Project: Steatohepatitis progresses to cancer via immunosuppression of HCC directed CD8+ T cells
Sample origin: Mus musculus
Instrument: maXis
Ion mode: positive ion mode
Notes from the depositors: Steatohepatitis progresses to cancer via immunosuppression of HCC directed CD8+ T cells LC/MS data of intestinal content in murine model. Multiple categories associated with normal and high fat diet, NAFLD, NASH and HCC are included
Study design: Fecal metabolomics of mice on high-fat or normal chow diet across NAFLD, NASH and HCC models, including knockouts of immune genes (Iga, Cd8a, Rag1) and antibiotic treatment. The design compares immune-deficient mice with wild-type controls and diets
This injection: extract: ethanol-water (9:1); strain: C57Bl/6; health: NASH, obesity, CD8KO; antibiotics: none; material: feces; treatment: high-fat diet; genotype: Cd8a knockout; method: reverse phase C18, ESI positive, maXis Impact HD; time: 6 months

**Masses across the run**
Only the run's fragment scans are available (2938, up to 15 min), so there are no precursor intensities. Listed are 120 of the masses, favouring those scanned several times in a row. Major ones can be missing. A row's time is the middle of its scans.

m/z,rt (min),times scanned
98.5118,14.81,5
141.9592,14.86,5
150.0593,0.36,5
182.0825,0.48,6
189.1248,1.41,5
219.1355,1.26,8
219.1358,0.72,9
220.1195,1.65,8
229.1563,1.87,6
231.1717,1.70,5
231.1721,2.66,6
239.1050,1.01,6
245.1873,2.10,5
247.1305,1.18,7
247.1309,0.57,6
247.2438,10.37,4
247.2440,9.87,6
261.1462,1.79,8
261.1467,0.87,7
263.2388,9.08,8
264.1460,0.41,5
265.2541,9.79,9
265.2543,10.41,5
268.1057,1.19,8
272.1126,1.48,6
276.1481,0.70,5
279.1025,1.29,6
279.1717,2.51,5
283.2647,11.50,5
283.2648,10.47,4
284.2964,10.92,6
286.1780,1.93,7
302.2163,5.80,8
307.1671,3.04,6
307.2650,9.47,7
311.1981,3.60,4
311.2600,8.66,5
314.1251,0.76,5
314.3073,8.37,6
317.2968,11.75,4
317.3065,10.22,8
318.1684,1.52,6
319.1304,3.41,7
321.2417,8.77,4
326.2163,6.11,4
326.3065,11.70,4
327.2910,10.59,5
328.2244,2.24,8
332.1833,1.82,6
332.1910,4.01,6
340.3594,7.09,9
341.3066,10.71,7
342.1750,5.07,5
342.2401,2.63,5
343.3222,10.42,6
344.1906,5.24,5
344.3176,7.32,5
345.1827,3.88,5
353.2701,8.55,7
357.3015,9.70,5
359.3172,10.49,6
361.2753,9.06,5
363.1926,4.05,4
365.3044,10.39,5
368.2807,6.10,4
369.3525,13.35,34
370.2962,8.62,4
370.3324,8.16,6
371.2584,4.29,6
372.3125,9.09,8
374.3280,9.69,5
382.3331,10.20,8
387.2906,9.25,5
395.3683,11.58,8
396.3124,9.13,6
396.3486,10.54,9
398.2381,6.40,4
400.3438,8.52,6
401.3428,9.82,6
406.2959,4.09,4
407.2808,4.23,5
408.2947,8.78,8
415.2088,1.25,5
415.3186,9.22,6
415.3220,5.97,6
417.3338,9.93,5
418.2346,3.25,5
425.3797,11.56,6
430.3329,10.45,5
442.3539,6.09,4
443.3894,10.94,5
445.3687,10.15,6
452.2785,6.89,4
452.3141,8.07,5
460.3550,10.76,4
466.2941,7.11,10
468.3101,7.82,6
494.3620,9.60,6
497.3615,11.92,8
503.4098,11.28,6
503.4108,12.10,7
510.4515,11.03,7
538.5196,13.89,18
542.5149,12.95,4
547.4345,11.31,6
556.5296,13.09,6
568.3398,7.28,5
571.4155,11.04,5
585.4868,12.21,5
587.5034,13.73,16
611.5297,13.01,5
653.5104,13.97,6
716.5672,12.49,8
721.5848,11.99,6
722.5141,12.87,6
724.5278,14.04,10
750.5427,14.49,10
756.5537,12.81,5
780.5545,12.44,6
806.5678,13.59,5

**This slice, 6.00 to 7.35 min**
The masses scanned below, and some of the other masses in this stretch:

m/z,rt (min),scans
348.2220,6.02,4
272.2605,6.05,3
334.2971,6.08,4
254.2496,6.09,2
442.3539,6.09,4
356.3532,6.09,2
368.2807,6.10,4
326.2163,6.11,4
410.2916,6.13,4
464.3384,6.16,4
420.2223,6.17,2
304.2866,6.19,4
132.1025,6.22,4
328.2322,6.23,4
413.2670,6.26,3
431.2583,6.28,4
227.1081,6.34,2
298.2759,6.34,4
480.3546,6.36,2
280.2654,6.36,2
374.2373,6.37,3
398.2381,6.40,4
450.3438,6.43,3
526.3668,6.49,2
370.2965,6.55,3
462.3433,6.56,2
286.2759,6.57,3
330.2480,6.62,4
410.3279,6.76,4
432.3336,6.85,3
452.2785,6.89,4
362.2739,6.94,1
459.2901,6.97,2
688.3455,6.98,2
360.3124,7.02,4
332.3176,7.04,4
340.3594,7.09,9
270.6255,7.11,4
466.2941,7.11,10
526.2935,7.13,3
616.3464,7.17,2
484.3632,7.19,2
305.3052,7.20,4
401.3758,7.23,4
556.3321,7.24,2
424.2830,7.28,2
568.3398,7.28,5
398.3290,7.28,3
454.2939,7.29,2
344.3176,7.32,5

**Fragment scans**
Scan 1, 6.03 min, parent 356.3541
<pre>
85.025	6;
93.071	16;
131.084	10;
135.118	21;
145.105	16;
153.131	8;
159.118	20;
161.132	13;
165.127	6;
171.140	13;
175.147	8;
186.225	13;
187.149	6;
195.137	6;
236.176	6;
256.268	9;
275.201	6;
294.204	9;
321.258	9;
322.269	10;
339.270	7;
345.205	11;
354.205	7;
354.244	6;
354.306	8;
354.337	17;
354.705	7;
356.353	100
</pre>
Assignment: Ion formula probably C22H46NO2+.

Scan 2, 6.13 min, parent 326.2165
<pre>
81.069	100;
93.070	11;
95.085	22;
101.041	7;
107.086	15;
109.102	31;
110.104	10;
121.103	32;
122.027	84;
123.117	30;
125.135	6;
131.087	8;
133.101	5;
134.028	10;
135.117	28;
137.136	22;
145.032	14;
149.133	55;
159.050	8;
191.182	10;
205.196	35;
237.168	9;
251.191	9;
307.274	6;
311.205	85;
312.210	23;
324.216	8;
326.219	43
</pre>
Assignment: Likely formula C18H31NO2S ([M+H]+, ion C18H32NO2S+). (p = 0.95). Class: Prenol lipids.
Fragment ions: m/z 81.069 C6H9+; m/z 93.070 C7H9+; m/z 95.085 C7H11+; m/z 101.041 C5H9S+; m/z 107.086 C8H11+; m/z 109.102 C8H13+; m/z 121.103 C9H13+; m/z 122.027 C3H8NO2S+; m/z 123.117 C9H15+; m/z 131.087 C10H11+; m/z 133.101 C10H13+; m/z 134.028 C4H8NO2S+; m/z 135.117 C10H15+; m/z 145.032 C6H9O2S+; m/z 149.133 C11H17+; m/z 205.196 C15H25+; m/z 237.168 C15H25S+
Candidates for C18H31NO2S [M+H]+, with the chance of each: S-farnesylcysteine, CC(C)=CCCC(C)=CCCC(C)=CCSCC(N)C(=O)O (35%); CC(C)=CCCC(C)=CCCC(C)=CCNC(CS)C(=O)O (11%); none of these (54%)

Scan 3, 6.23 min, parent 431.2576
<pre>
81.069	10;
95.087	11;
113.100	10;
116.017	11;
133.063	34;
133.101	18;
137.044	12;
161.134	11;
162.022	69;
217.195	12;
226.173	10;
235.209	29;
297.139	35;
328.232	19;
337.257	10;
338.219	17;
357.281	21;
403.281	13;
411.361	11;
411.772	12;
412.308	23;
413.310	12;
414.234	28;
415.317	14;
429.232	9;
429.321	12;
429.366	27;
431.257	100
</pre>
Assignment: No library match. Formula: undetermined. By mass alone: 133.101 C10H13+, 81.069 C6H9+.

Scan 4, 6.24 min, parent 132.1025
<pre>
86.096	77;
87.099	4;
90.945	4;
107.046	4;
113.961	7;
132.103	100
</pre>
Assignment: Likely formula C6H13NO2 ([M+H]+, ion C6H14NO2+). (p = 0.97).
Fragment ions: m/z 86.096 C5H12N+; m/z 132.103 precursor
Candidates for C6H13NO2 [M+H]+, with the chance of each: Leucine, CC(C)CC(N)C(=O)O (30%); none of these (70%)

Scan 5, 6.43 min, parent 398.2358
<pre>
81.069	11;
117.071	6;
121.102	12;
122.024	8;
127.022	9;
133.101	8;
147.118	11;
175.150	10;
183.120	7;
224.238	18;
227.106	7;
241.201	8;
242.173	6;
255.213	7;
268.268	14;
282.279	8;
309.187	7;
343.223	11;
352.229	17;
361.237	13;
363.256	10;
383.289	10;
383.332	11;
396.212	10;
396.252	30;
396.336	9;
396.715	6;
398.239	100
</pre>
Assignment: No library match. Formula: undetermined. Precursor loses CH2O2 to 352.229. By mass alone: 147.118 C11H15+, 121.102 C9H13+, 117.071 C9H9+.

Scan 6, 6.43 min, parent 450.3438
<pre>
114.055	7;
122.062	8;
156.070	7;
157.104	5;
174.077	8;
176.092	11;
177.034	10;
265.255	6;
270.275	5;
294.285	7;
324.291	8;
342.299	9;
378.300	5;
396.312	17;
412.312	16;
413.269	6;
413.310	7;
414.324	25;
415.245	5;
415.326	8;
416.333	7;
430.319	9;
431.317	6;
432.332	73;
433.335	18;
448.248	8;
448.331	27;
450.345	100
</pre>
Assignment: Ion formula probably C23H48NO7+. (p = 0.61).
Fragment ions: m/z 114.055 C5H8NO2+; m/z 174.077 C7H12NO4+; m/z 176.092 C7H14NO4+; m/z 324.291 C20H38NO2+; m/z 342.299 C20H40NO3+; m/z 378.300 C23H40NO3+; m/z 396.312 C23H42NO4+; m/z 414.324 C23H44NO5+; m/z 432.332 C23H46NO6+; m/z 450.345 precursor

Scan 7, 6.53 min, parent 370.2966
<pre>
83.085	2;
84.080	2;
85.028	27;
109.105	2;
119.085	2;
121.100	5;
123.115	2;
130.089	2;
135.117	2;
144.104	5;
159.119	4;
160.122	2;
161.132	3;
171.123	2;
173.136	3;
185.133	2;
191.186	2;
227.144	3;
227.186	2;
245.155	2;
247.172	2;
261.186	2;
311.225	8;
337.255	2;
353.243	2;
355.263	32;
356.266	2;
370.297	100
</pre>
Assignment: Lipid: CAR 14:1 (C21H39NO4, [M+H]+).
Fragment ions: m/z 83.085 C6H11+; m/z 84.080 C5H10N+; m/z 85.028 C4H5O2+; m/z 119.085 C9H11+; m/z 135.117 C10H15+; m/z 185.133 C14H17+; m/z 370.297 precursor

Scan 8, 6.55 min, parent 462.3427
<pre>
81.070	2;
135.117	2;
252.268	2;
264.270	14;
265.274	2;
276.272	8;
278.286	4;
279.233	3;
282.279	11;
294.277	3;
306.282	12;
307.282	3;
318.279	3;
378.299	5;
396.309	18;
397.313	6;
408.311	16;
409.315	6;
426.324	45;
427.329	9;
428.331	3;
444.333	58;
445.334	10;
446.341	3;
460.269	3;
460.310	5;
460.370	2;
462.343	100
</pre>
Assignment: Likely formula C24H47NO7 ([M+H]+, ion C24H48NO7+). (p = 0.97).
Fragment ions: m/z 81.070 C6H9+; m/z 135.117 C10H15+; m/z 252.268 C17H34N+; m/z 264.270 C18H34N+; m/z 278.286 C19H36N+; m/z 282.279 C18H36NO+; m/z 318.279 C21H36NO+; m/z 378.299 C23H40NO3+; m/z 396.309 C23H42NO4+; m/z 408.311 C24H42NO4+; m/z 426.324 C24H44NO5+; m/z 444.333 C24H46NO6+; m/z 462.343 precursor
Candidates for C24H47NO7 [M+H]+, with the chance of each: CCCCCCCCCCCCCC=CC(O)C(CO)NC(C=O)C(O)C(O)C(O)CO (in silico) (7%); CCCCCCCC(CCCCCC=CC(O)C(N)CO)C1OC(CO)C(O)C(O)C1O (5%); CCCCCCCCCCCCCC=CC(O)(C(N)CO)C1OC(CO)C(O)C(O)C1O (4%); none of these (84%)

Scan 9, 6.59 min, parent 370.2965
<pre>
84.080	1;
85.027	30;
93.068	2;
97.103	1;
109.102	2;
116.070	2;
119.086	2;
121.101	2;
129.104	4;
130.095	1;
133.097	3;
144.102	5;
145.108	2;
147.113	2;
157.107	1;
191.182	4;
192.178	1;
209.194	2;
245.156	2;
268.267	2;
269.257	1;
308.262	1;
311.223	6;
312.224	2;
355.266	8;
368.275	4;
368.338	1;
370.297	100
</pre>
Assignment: acylcarnitine; CAR 14:1; C21H39NO4; [M+H]+.
Fragment ions: m/z 109.102 C8H13+; m/z 116.070 C5H10NO2+; m/z 119.086 C9H11+; m/z 121.101 C9H13+; m/z 144.102 C7H14NO2+; m/z 311.223 C18H31O4+; m/z 370.297 precursor

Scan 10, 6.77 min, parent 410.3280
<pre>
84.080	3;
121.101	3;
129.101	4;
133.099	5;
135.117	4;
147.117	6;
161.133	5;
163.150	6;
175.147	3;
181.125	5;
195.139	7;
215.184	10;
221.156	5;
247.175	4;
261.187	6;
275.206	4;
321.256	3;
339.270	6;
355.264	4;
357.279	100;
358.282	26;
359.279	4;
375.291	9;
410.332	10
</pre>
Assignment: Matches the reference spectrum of Deoxycholic acid. Formula C24H40O4, ion [M+NH4]+, structure C1CC(O)CC2CCC3C(CC(O)C4(C)C(C(C)CCC(=O)O)CCC34)C12C. The spectrum does not separate it from ChenoDeoxyCholic acid (CC(CCC(=O)O)C1CCC2C3C(O)CC4CC(O)CCC4(C)C3CCC12C).
Fragment ions: m/z 121.101 C9H13+; m/z 135.117 C10H15+; m/z 147.117 C11H15+; m/z 161.133 C12H17+; m/z 195.139 C12H19O2+; m/z 221.156 C14H21O2+; m/z 339.270 C24H35O+; m/z 357.279 C24H37O2+; m/z 375.291 C24H39O3+; m/z 410.332 precursor

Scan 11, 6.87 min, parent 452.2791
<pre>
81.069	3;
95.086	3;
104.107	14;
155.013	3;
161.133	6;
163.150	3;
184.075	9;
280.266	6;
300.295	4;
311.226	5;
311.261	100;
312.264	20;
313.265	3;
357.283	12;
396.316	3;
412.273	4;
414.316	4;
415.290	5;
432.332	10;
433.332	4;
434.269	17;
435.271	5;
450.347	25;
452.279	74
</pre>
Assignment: Composition C21H43NO7P+; not identified further. (p = 0.98). Class: Glycerophospholipids.
Fragment ions: m/z 104.107 C5H14NO+; m/z 161.133 C12H17+; m/z 184.075 C12H10NO+; m/z 280.266 C18H34NO+; m/z 311.261 C19H35O3+; m/z 434.269 C21H41NO6P+; m/z 452.279 precursor

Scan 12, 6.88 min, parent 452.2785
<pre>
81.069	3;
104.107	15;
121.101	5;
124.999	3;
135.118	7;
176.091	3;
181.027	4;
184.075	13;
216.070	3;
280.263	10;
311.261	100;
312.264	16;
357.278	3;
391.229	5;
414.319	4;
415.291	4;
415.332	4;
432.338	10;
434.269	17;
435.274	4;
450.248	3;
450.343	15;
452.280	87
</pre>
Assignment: Composition C21H43NO7P+; not identified further. (p = 1.00).
Fragment ions: m/z 104.107 C5H14NO+; m/z 121.101 C9H13+; m/z 135.118 C10H15+; m/z 280.263 C18H34NO+; m/z 311.261 C19H35O3+; m/z 434.269 C21H41NO6P+; m/z 452.280 precursor

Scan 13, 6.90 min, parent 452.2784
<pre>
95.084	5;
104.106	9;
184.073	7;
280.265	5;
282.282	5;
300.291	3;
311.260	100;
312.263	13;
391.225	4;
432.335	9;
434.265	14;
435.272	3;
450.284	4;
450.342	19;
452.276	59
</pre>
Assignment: Composition C21H43NO7P+; not identified further. (p = 1.00). Class: Glycerophospholipids.
Fragment ions: m/z 184.073 C5H15NO4P+; m/z 280.265 C18H34NO+; m/z 282.282 C18H36NO+; m/z 311.260 C19H35O3+; m/z 434.265 C21H41NO6P+; m/z 452.276 precursor

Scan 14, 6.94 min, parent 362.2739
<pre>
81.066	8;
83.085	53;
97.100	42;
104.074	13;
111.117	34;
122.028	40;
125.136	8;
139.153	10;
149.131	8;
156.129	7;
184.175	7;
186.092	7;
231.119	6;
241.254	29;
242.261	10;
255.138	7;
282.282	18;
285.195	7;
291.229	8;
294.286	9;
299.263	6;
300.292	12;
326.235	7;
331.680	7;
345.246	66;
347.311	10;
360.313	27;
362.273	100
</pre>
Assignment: Ion formula probably C19H40NO3S+. (p = 0.59).
Fragment ions: m/z 83.085 C6H11+; m/z 111.117 C8H15+; m/z 122.028 C3H8NO2S+; m/z 241.254 C16H33O+; m/z 282.282 C18H36NO+; m/z 300.292 C18H38NO2+; m/z 345.246 C19H37O3S+; m/z 362.273 precursor

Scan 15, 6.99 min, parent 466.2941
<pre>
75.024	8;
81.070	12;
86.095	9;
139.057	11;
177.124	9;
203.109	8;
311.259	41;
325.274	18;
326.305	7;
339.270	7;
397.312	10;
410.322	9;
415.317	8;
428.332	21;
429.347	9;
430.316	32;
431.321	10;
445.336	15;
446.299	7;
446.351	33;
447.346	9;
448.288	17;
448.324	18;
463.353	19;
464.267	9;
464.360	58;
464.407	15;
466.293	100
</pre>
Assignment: LPE 17:1, C22H44NO7P, [M+H]+; lysophosphatidylethanolamine by its class-specific fragments.
Fragment ions: m/z 81.070 C6H9+; m/z 311.259 C19H35O3+; m/z 325.274 C20H37O3+; m/z 326.305 C20H40NO2+; m/z 466.293 precursor

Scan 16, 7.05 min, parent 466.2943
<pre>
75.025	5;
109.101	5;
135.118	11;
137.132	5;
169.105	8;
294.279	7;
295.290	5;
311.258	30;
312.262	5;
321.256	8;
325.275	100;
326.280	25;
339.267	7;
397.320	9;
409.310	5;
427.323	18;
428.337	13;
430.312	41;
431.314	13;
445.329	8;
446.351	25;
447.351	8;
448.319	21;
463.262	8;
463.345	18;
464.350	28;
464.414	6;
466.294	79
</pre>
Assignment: Lipid: LPE 17:1 (C22H44NO7P, [M+H]+).
Fragment ions: m/z 109.101 C8H13+; m/z 135.118 C10H15+; m/z 137.132 C10H17+; m/z 294.279 C19H36NO+; m/z 311.258 C19H35O3+; m/z 321.256 C17H38O3P+; m/z 325.275 C20H37O3+; m/z 339.267 C17H40O4P+; m/z 466.294 precursor

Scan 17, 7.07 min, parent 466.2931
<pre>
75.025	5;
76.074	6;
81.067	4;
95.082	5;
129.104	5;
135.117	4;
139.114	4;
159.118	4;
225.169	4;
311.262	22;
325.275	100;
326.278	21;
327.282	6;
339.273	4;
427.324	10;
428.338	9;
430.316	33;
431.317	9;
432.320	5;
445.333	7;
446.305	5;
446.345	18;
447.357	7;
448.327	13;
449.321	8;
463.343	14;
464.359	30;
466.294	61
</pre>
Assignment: [M+H]+ of LPE 17:1, C22H44NO7P (rule-based lipid annotation).
Fragment ions: m/z 135.117 C10H15+; m/z 159.118 C12H15+; m/z 325.275 C20H37O3+; m/z 466.294 precursor

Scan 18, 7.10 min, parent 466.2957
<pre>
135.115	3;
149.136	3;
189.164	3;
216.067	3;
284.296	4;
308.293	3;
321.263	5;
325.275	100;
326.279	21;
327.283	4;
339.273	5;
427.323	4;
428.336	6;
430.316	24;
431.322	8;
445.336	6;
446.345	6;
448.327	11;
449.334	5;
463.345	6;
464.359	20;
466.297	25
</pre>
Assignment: Level 3: LPE 17:1 | C22H44NO7P | [M+H]+.
Fragment ions: m/z 325.275 C20H37O3+; m/z 466.297 precursor

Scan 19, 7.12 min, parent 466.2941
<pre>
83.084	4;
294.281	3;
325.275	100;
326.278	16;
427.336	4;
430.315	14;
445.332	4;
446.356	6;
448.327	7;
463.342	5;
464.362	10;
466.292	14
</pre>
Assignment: lysophosphatidylethanolamine; LPE 17:1; C22H44NO7P; [M+H]+.
Fragment ions: m/z 325.275 C20H37O3+; m/z 466.292 precursor

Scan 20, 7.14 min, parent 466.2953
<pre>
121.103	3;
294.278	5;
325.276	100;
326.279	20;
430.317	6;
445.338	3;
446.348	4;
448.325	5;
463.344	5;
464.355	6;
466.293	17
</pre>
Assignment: lysophosphatidylethanolamine; LPE 17:1; C22H44NO7P; [M+H]+. Double-bond position and branching are not determined.
Fragment ions: m/z 294.278 C19H36NO+; m/z 325.276 C20H37O3+; m/z 466.293 precursor

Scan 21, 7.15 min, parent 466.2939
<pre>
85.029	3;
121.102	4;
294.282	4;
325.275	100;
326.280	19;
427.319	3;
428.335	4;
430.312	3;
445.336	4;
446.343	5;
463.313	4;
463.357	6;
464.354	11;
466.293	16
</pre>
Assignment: LPE 17:1, C22H44NO7P, [M+H]+; lysophosphatidylethanolamine by its class-specific fragments.
Fragment ions: m/z 325.275 C20H37O3+; m/z 466.293 precursor

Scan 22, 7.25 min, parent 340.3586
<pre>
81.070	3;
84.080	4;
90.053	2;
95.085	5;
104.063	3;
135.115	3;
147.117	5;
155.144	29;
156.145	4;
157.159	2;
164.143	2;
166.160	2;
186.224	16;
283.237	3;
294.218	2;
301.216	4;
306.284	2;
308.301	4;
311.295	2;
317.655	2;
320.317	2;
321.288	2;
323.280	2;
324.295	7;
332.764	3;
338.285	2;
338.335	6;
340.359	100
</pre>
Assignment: Ion formula probably C22H46NO+.

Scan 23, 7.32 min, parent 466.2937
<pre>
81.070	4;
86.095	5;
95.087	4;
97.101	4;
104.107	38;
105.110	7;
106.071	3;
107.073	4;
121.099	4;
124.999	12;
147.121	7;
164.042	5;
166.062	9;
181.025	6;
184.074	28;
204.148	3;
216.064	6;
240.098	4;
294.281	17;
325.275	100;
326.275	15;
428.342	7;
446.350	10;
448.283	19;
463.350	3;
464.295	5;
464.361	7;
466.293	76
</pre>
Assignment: Composition C22H45NO7P+; not identified further. (p = 1.00). Class: Glycerophospholipids.
Fragment ions: m/z 95.087 C7H11+; m/z 97.101 C7H13+; m/z 104.107 C5H14NO+; m/z 124.999 C2H6O4P+; m/z 166.062 C5H13NO3P+; m/z 184.074 C5H15NO4P+; m/z 216.064 C5H15NO6P+; m/z 240.098 C8H19NO5P+; m/z 294.281 C19H36NO+; m/z 325.275 C20H37O3+; m/z 448.283 C22H43NO6P+; m/z 466.293 precursor

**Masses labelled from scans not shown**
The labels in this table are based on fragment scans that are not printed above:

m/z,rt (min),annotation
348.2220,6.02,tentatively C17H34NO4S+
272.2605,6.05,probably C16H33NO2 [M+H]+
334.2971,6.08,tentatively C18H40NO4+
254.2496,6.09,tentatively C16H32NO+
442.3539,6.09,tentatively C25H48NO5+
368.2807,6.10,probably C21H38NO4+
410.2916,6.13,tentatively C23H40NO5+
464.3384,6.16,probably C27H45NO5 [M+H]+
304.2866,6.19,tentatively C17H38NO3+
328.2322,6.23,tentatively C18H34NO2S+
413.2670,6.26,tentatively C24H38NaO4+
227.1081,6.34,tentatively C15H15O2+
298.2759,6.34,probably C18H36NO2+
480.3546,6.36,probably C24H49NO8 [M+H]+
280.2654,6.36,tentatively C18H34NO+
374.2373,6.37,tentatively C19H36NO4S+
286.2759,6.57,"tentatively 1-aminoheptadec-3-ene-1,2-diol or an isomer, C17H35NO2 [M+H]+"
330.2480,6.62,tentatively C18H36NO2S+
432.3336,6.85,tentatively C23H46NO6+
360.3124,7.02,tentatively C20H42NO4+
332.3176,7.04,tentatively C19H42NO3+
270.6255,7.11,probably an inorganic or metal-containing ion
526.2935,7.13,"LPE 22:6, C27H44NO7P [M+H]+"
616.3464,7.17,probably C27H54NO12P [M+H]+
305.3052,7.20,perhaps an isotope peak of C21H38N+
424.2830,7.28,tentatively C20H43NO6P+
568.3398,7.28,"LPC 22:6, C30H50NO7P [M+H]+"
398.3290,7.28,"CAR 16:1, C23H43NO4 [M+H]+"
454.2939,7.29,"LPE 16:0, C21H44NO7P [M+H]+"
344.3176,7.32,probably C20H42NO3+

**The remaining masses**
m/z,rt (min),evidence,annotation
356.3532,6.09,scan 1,tentatively C22H46NO2+
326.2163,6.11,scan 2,probably C18H31NO2S [M+H]+
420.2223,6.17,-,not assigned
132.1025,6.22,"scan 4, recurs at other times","probably C6H13NO2 [M+H]+ (perhaps background, or a peak's tail)"
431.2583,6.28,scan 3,not assigned
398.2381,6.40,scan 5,not assigned
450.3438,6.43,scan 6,tentatively C23H48NO7+
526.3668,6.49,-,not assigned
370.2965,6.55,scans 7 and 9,"CAR 14:1, C21H39NO4 [M+H]+"
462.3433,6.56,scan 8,probably C24H47NO7 [M+H]+
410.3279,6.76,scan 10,"putatively Deoxycholic acid or an isomer, C24H40O4 [M+NH4]+"
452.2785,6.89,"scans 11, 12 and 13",C21H43NO7P+
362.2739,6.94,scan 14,tentatively C19H40NO3S+
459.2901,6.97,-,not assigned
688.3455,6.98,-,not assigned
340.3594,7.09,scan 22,tentatively C22H46NO+
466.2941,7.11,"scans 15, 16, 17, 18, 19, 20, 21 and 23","LPE 17:1, C22H44NO7P [M+H]+"
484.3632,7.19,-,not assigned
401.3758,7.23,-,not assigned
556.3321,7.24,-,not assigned